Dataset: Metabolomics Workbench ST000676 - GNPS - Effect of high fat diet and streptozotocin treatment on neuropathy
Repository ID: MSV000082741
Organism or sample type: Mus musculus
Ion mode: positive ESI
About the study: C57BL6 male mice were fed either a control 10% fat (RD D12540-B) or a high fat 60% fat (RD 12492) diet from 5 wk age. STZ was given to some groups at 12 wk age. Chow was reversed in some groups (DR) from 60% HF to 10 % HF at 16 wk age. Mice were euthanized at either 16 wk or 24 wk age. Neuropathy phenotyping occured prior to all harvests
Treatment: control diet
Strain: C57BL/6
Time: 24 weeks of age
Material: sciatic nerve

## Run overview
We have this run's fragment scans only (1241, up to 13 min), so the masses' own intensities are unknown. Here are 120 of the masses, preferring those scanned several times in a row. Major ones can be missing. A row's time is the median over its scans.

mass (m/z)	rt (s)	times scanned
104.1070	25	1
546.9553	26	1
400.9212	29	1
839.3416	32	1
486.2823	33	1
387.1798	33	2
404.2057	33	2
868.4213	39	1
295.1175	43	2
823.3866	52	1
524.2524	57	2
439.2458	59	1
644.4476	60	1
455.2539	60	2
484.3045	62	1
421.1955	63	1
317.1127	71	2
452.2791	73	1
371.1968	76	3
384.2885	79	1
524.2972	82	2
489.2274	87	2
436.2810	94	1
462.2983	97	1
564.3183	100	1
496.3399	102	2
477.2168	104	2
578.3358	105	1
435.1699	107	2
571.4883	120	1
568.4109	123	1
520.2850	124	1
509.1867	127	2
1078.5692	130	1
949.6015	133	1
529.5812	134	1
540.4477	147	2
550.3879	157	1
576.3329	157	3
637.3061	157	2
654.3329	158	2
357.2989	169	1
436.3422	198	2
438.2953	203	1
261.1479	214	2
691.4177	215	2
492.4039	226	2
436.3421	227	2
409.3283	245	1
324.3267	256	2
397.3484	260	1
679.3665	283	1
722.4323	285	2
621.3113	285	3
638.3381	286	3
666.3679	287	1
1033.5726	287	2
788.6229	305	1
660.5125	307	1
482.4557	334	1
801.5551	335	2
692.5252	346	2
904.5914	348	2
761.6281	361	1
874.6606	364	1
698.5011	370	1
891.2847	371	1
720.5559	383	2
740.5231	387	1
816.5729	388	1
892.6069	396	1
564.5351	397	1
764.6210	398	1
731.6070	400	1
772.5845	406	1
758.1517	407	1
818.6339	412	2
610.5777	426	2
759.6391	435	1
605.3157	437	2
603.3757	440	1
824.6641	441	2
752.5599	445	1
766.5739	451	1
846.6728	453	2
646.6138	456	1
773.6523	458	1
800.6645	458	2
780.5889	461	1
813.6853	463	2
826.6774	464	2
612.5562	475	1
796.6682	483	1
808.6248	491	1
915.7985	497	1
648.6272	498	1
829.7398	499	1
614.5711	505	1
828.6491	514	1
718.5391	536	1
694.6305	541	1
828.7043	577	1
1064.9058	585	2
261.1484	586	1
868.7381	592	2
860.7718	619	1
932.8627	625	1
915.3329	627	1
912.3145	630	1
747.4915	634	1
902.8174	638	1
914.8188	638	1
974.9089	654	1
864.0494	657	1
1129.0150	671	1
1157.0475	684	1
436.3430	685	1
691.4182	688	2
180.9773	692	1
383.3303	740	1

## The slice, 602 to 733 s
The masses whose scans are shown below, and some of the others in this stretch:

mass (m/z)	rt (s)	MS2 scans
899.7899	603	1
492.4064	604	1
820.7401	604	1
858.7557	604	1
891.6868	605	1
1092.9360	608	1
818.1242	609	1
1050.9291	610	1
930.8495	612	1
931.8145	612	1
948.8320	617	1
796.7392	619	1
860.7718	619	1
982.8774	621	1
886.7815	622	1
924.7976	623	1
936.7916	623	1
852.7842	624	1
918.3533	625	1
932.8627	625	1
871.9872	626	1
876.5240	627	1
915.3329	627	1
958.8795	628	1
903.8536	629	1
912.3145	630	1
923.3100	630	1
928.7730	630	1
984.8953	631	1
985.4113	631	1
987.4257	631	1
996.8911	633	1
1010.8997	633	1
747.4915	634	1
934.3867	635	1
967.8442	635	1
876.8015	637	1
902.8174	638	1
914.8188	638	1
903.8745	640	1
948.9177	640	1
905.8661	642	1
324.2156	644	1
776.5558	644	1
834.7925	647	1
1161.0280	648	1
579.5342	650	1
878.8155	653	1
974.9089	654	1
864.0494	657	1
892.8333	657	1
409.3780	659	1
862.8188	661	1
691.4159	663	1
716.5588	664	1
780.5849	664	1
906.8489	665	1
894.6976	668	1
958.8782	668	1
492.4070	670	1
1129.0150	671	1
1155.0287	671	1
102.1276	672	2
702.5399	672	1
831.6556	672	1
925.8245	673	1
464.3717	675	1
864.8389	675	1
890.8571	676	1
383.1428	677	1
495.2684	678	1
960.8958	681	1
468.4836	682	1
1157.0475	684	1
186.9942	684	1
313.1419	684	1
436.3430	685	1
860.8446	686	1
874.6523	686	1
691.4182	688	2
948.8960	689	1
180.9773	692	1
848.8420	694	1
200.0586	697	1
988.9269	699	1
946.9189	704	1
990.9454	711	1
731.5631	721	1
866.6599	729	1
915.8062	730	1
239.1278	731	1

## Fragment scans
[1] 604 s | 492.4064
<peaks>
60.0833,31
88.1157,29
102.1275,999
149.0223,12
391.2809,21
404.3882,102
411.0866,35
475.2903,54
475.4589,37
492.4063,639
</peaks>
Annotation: Ion formula probably C30H54NO4+.
Peaks:
m/z 492.4063 precursor
m/z 404.3882 C27H50NO+ (loss of C3H4O3)
m/z 102.1275 C6H16N+

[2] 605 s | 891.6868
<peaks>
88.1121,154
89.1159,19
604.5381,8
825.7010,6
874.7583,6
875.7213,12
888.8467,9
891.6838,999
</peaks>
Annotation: The ion is C55H96KO6+. This ion alone may not settle the call.

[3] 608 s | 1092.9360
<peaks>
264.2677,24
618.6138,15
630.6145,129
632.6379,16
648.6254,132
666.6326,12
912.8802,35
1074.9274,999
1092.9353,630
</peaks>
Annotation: Ion C66H126NO10+, likely [M+H]+ of C66H125NO10; structure open.
Structure candidates for C66H125NO10 [M+H]+, most likely first:
CCCCCCC=CCCCCCCCCCC(=O)OC1C(OCC(NC(=O)C(O)CCCCCCCCCCCCCCCCCCCCCC)C(O)C=CCCCCCCCCCCCCC)OC(CO)C(O)C1O: 15%
something else: 85%
Peaks:
m/z 1092.9353 precursor
m/z 1074.9274 C66H124NO9+ (loss of H2O)
m/z 648.6254 C42H82NO3+
m/z 630.6145 C42H80NO2+

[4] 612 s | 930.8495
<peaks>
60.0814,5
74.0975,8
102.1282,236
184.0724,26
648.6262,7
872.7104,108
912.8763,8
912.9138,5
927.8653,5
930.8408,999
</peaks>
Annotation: Ion formula probably C59H112NO6+. This scan alone may not settle the call.

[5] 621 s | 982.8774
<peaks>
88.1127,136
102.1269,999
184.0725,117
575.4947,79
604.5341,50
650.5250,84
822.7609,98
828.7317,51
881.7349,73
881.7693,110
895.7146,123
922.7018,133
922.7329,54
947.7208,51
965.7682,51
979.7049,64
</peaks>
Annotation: Ion formula probably C63H116NO6+.
Peaks:
m/z 822.7609 C55H100NO3+

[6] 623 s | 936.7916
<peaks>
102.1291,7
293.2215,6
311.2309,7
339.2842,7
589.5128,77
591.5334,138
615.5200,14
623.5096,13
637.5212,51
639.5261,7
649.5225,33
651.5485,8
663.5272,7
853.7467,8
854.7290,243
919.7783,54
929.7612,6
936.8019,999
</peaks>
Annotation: Ion formula probably C60H104NO6+. What was isolated is the M+2 isotope of that ion.

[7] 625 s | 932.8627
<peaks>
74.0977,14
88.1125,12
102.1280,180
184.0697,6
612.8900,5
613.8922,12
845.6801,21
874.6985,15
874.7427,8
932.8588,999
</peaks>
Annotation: Ion formula probably C59H114NO6+. This scan alone may not settle the call.

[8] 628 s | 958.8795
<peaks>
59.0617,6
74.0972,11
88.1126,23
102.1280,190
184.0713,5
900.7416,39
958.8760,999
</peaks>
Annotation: Ion formula probably C61H116NO6+.

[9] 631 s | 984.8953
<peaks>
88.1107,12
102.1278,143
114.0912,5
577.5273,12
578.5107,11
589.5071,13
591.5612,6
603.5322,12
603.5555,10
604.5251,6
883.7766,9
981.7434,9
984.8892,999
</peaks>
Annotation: Ion formula probably C63H118NO6+.
Peaks:
m/z 984.8892 precursor
m/z 883.7766 C57H103O6+
m/z 604.5251 C38H70NO4+
m/z 603.5555 C36H75O6+
m/z 603.5322 C39H71O4+
m/z 578.5107 C36H68NO4+

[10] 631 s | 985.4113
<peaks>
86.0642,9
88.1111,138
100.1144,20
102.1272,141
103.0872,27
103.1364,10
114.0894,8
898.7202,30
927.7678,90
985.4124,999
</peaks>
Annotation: Low-mass fragments fit 103.0872 C4H11N2O+, 102.1272 C6H16N+, 88.1111 C5H14N+.

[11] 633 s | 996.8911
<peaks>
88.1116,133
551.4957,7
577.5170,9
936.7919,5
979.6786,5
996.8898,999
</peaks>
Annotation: Ion formula probably C64H118NO6+. Class: Glycerolipids. This scan alone may not settle the call.
Peaks:
m/z 996.8898 precursor
m/z 577.5170 C37H69O4+

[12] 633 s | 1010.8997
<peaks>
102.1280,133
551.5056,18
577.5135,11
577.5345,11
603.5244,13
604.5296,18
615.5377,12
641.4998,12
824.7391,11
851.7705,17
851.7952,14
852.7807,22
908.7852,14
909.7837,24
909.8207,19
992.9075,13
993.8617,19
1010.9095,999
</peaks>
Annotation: Ion formula probably C65H118NO6+. What was isolated is the M+2 isotope of that ion.

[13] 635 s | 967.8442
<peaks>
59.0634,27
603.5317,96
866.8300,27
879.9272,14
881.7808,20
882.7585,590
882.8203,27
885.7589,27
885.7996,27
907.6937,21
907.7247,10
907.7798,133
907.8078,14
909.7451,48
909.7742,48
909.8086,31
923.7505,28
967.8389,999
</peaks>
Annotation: Ion formula probably C61H111N2O6+. This ion alone may not settle the call.

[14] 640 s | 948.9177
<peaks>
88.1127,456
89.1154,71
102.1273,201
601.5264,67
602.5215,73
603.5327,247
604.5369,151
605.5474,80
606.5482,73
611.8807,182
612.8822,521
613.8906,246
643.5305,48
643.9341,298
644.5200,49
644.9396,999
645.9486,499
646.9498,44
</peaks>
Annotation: Low-mass fragments fit 102.1273 C6H16N+, 88.1127 C5H14N+.

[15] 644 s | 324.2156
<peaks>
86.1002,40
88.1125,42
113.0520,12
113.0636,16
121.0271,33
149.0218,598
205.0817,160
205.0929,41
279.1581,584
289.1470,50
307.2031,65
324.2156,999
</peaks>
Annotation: Losses from the precursor: C2H7N to 279.1581. Tentative formulas, best first: C18H30NO4+, score 0.50. Top candidate: [M+H]+ of C18H29NO4. Under C18H30NO4+: fragment formulas: 279.1581 C16H23O4+, 149.0218 C8H5O3+, 121.0271 C7H5O2+, 88.1125 C5H14N+.

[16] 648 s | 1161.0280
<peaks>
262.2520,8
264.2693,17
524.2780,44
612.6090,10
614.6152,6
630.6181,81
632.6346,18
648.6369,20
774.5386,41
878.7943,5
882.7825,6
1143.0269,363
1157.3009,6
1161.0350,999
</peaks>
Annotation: Ion C72H138NO9+, likely [M+H]+ of C72H137NO9; structure open.
Peaks:
m/z 1161.0350 precursor
m/z 1143.0269 C72H136NO8+ (loss of H2O)
m/z 264.2693 C18H34N+

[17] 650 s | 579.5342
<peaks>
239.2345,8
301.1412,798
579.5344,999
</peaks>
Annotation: Ion formula probably C37H71O4+.

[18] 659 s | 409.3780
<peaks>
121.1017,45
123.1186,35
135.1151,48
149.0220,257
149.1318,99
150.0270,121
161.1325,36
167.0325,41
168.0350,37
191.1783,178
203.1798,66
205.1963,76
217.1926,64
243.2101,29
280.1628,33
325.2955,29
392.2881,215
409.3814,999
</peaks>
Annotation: Low-mass fragments fit 161.1325 C12H17+, 149.1318 C11H17+, 121.1017 C9H13+.

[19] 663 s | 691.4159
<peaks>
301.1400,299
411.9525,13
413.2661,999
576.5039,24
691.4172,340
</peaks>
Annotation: Ion formula probably C40H60NaO8+. This scan alone may not settle the call.

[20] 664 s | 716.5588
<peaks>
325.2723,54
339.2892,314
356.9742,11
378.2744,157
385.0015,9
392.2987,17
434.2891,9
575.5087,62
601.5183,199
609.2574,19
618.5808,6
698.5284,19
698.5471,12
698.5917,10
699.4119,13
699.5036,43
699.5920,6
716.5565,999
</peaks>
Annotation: The ion is C40H79NO7P+. This scan alone may not settle the call.
Peaks:
m/z 716.5565 precursor
m/z 601.5183 C39H69O4+
m/z 378.2744 C19H41NO4P+
m/z 339.2892 C21H39O3+
m/z 325.2723 C20H37O3+

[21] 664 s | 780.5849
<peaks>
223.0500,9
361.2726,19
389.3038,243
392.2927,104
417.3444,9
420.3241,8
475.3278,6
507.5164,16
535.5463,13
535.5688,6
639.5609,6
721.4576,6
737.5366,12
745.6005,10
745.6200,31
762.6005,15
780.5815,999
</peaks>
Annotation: Ion formula probably C45H83NO7P+. This scan alone may not settle the call.
Peaks:
m/z 780.5815 precursor
m/z 535.5463 C36H71O2+
m/z 389.3038 C25H41O3+
m/z 361.2726 C23H37O3+

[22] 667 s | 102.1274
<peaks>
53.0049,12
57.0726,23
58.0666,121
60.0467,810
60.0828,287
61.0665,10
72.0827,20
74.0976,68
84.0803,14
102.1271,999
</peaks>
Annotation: Ion formula probably C6H16N+. May be an in-source fragment.

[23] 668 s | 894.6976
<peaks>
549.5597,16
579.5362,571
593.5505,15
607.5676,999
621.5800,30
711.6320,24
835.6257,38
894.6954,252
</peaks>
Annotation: Probably PC 42:1, C50H98NO8P, as [M+Na]+.
Peaks:
m/z 894.6954 precursor
m/z 607.5676 C39H75O4+
m/z 579.5362 C37H71O4+

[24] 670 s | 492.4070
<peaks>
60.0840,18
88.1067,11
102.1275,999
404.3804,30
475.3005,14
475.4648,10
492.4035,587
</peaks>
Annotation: Ion formula probably C30H54NO4+.
Peaks:
m/z 492.4035 precursor
m/z 102.1275 C6H16N+

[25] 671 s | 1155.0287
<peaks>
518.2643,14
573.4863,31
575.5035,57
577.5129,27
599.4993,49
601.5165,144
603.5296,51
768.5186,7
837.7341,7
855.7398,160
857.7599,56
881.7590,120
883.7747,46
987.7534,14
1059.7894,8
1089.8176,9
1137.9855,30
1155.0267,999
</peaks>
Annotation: Tentatively CCCCCC=CCC=CCCCCCCCC(=O)OCC(COC(=O)CCCCCCCC=CCC=CCCCCC)OC(=O)CCCCCC(CCCCCCCCCCC)OC(=O)CCCCCCCCCCCCCCC or a related isomer (C73H132O8, [M+NH4]+).

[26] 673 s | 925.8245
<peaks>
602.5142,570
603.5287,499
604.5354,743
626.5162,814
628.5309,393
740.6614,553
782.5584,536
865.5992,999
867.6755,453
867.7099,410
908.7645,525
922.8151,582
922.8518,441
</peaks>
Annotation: Ion formula probably C60H109O6+.

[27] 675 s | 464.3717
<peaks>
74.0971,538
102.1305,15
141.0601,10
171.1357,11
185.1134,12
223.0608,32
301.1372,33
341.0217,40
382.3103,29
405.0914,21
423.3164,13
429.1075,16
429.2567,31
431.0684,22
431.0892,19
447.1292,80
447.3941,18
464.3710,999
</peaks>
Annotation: Ion formula probably C28H50NO4+. This scan alone may not settle the call.
Peaks:
m/z 464.3710 precursor
m/z 382.3103 C26H40NO+
m/z 74.0971 C4H12N+

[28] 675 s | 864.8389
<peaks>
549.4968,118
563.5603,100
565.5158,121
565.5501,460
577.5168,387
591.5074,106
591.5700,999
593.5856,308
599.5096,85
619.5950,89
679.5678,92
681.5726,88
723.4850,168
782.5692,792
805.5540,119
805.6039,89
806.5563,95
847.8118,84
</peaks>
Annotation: Ion C55H110NO5+, likely [M+NH4]+ of C55H106O5; structure open. Class: Glycerolipids.
Peaks:
m/z 847.8118 C55H107O5+ (loss of NH3)
m/z 593.5856 C39H77O3+
m/z 591.5700 C39H75O3+
m/z 565.5501 C37H73O3+
m/z 565.5158 C36H69O4+

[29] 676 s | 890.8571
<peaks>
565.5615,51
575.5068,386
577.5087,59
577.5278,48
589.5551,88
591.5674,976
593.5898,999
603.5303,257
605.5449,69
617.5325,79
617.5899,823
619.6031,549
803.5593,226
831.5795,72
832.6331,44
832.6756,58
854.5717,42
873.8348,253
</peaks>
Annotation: Ion formula probably C57H112NO5+. This scan alone may not settle the call.

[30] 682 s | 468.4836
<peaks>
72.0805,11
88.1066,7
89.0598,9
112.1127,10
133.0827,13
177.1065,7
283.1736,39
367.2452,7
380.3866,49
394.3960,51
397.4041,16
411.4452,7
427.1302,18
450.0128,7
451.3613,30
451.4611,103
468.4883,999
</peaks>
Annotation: Low-mass fragments fit 112.1127 C7H14N+, 89.0598 C4H9O2+, 72.0805 C4H10N+.

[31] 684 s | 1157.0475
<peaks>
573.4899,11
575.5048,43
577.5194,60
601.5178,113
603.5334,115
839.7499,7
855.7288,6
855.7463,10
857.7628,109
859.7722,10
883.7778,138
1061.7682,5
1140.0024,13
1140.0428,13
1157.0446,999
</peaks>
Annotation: The ion is C73H138NO8+.

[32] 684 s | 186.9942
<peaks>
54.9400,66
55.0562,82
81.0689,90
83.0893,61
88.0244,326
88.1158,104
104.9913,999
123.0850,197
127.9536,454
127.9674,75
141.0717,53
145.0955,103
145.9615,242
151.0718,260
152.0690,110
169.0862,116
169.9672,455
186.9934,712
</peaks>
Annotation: Losses from the precursor: NH3 to 169.9672.

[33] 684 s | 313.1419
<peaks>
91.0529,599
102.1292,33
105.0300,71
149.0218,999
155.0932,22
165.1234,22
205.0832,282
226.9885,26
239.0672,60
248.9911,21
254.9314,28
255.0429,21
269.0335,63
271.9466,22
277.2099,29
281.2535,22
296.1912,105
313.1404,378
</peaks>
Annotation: Tentatively Benzyl butyl phthalate, CCCCOC(=O)c1ccccc1C(=O)OCc1ccccc1 or a related isomer (C19H20O4, [M+H]+). This spectrum alone may not be enough to confirm it.
Peaks:
m/z 313.1404 precursor
m/z 149.0218 C8H5O3+
m/z 91.0529 C7H7+

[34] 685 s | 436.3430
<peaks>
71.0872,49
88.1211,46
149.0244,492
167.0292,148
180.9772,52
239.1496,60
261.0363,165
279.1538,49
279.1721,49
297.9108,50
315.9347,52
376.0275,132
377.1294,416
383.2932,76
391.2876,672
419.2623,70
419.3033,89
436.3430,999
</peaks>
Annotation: The ion is C26H46NO4+. This scan alone may not settle the call.

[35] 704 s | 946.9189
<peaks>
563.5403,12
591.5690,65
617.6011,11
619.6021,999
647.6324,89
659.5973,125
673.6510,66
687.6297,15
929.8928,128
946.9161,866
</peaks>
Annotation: Ion C61H120NO5+, likely [M+NH4]+ of C61H116O5; structure open.
Peaks:
m/z 946.9161 precursor
m/z 929.8928 C61H117O5+ (loss of NH3)
m/z 673.6510 C45H85O3+
m/z 647.6324 C43H83O3+
m/z 619.6021 C41H79O3+
m/z 591.5690 C39H75O3+

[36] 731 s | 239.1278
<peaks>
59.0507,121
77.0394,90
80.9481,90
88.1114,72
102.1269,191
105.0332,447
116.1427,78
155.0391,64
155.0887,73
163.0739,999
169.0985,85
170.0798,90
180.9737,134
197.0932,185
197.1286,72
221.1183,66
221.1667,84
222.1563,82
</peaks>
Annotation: Ion C13H19O4+, likely [M+H]+ of C13H18O4; structure open. Class: Benzene and substituted derivatives.
Structure candidates for C13H18O4 [M+H]+, most likely first:
1-(2-hydroxypropoxy)propan-2-yl benzoate, CC(O)COCC(C)OC(=O)c1ccccc1: 23%
1-(1-hydroxypropan-2-yloxy)propan-2-yl benzoate, CC(CO)OCC(C)OC(=O)c1ccccc1: 9%
something else: 68%
Peaks:
m/z 163.0739 C10H11O2+ (loss of C3H8O2)
m/z 105.0332 C7H5O+
m/z 77.0394 C6H5+

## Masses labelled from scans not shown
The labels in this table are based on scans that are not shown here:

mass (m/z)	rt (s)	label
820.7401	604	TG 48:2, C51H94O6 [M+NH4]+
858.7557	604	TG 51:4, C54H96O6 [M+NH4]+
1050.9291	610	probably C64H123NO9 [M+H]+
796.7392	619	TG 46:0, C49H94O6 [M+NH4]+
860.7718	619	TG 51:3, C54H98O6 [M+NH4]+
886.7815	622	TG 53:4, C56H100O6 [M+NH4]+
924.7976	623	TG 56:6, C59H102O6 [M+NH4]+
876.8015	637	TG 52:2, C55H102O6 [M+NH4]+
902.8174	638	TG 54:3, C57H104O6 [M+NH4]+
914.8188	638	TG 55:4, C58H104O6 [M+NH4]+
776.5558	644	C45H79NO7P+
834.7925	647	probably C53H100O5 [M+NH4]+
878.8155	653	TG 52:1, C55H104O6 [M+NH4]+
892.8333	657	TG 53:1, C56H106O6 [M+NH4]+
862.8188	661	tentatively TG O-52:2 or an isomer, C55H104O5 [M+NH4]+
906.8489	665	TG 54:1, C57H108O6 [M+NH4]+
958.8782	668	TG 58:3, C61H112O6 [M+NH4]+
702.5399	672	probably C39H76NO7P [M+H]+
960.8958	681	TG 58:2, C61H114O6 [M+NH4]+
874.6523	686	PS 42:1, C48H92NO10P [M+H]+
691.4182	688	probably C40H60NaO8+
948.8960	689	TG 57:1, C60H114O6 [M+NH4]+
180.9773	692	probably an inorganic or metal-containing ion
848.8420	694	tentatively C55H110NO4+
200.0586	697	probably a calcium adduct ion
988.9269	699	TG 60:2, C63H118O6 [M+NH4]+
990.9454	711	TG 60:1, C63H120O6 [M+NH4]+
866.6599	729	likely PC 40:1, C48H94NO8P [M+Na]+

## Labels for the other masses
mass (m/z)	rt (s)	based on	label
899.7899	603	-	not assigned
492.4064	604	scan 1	tentatively C30H54NO4+
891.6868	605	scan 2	probably C55H96KO6+
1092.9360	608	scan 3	probably C66H125NO10 [M+H]+
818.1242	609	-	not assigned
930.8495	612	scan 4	tentatively C59H112NO6+
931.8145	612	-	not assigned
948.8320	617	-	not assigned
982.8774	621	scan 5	tentatively C63H116NO6+
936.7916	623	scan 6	perhaps an isotope peak of C60H104NO6+
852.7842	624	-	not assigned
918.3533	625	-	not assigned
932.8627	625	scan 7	tentatively C59H114NO6+
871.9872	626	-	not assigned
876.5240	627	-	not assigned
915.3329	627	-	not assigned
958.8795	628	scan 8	tentatively C61H116NO6+
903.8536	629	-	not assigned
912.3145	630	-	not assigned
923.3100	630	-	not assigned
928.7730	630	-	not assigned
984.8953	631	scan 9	tentatively C63H118NO6+
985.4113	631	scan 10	not assigned
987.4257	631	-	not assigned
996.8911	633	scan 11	tentatively C64H118NO6+
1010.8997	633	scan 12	perhaps an isotope peak of C65H118NO6+
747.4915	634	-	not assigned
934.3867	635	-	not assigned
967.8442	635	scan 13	tentatively C61H111N2O6+
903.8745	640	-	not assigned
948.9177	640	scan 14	not assigned
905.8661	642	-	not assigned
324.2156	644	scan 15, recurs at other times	not assigned (perhaps background, or a peak's tail)
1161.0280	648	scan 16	probably C72H137NO9 [M+H]+
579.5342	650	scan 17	tentatively C37H71O4+
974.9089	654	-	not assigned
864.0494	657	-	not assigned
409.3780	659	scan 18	not assigned
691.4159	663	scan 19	tentatively C40H60NaO8+
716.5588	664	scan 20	probably C40H79NO7P+
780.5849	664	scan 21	tentatively C45H83NO7P+
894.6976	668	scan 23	likely PC 42:1, C50H98NO8P [M+Na]+
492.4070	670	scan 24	tentatively C30H54NO4+
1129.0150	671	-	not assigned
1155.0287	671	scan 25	tentatively CCCCCC=CCC=CCCCCCCCC(=O)OCC(COC(=O)CCCCCCCC=CCC=CCCCCC)OC(=O)CCCCCC(CCCCCCCCCCC)OC(=O)CCCCCCCCCCCCCCC or an isomer, C73H132O8 [M+NH4]+
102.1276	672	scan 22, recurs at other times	tentatively C6H16N+ (perhaps background, or a peak's tail)
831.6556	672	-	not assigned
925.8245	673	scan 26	tentatively C60H109O6+
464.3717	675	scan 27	tentatively C28H50NO4+
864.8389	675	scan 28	probably C55H106O5 [M+NH4]+
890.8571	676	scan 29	tentatively C57H112NO5+
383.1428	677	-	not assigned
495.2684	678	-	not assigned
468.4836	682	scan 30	not assigned
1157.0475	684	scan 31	probably C73H138NO8+
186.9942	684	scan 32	not assigned
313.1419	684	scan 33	tentatively Benzyl butyl phthalate or an isomer, C19H20O4 [M+H]+, usually a lab contaminant
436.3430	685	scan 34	probably C26H46NO4+
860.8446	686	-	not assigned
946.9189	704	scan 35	probably C61H116O5 [M+NH4]+
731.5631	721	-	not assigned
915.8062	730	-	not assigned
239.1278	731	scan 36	probably C13H18O4 [M+H]+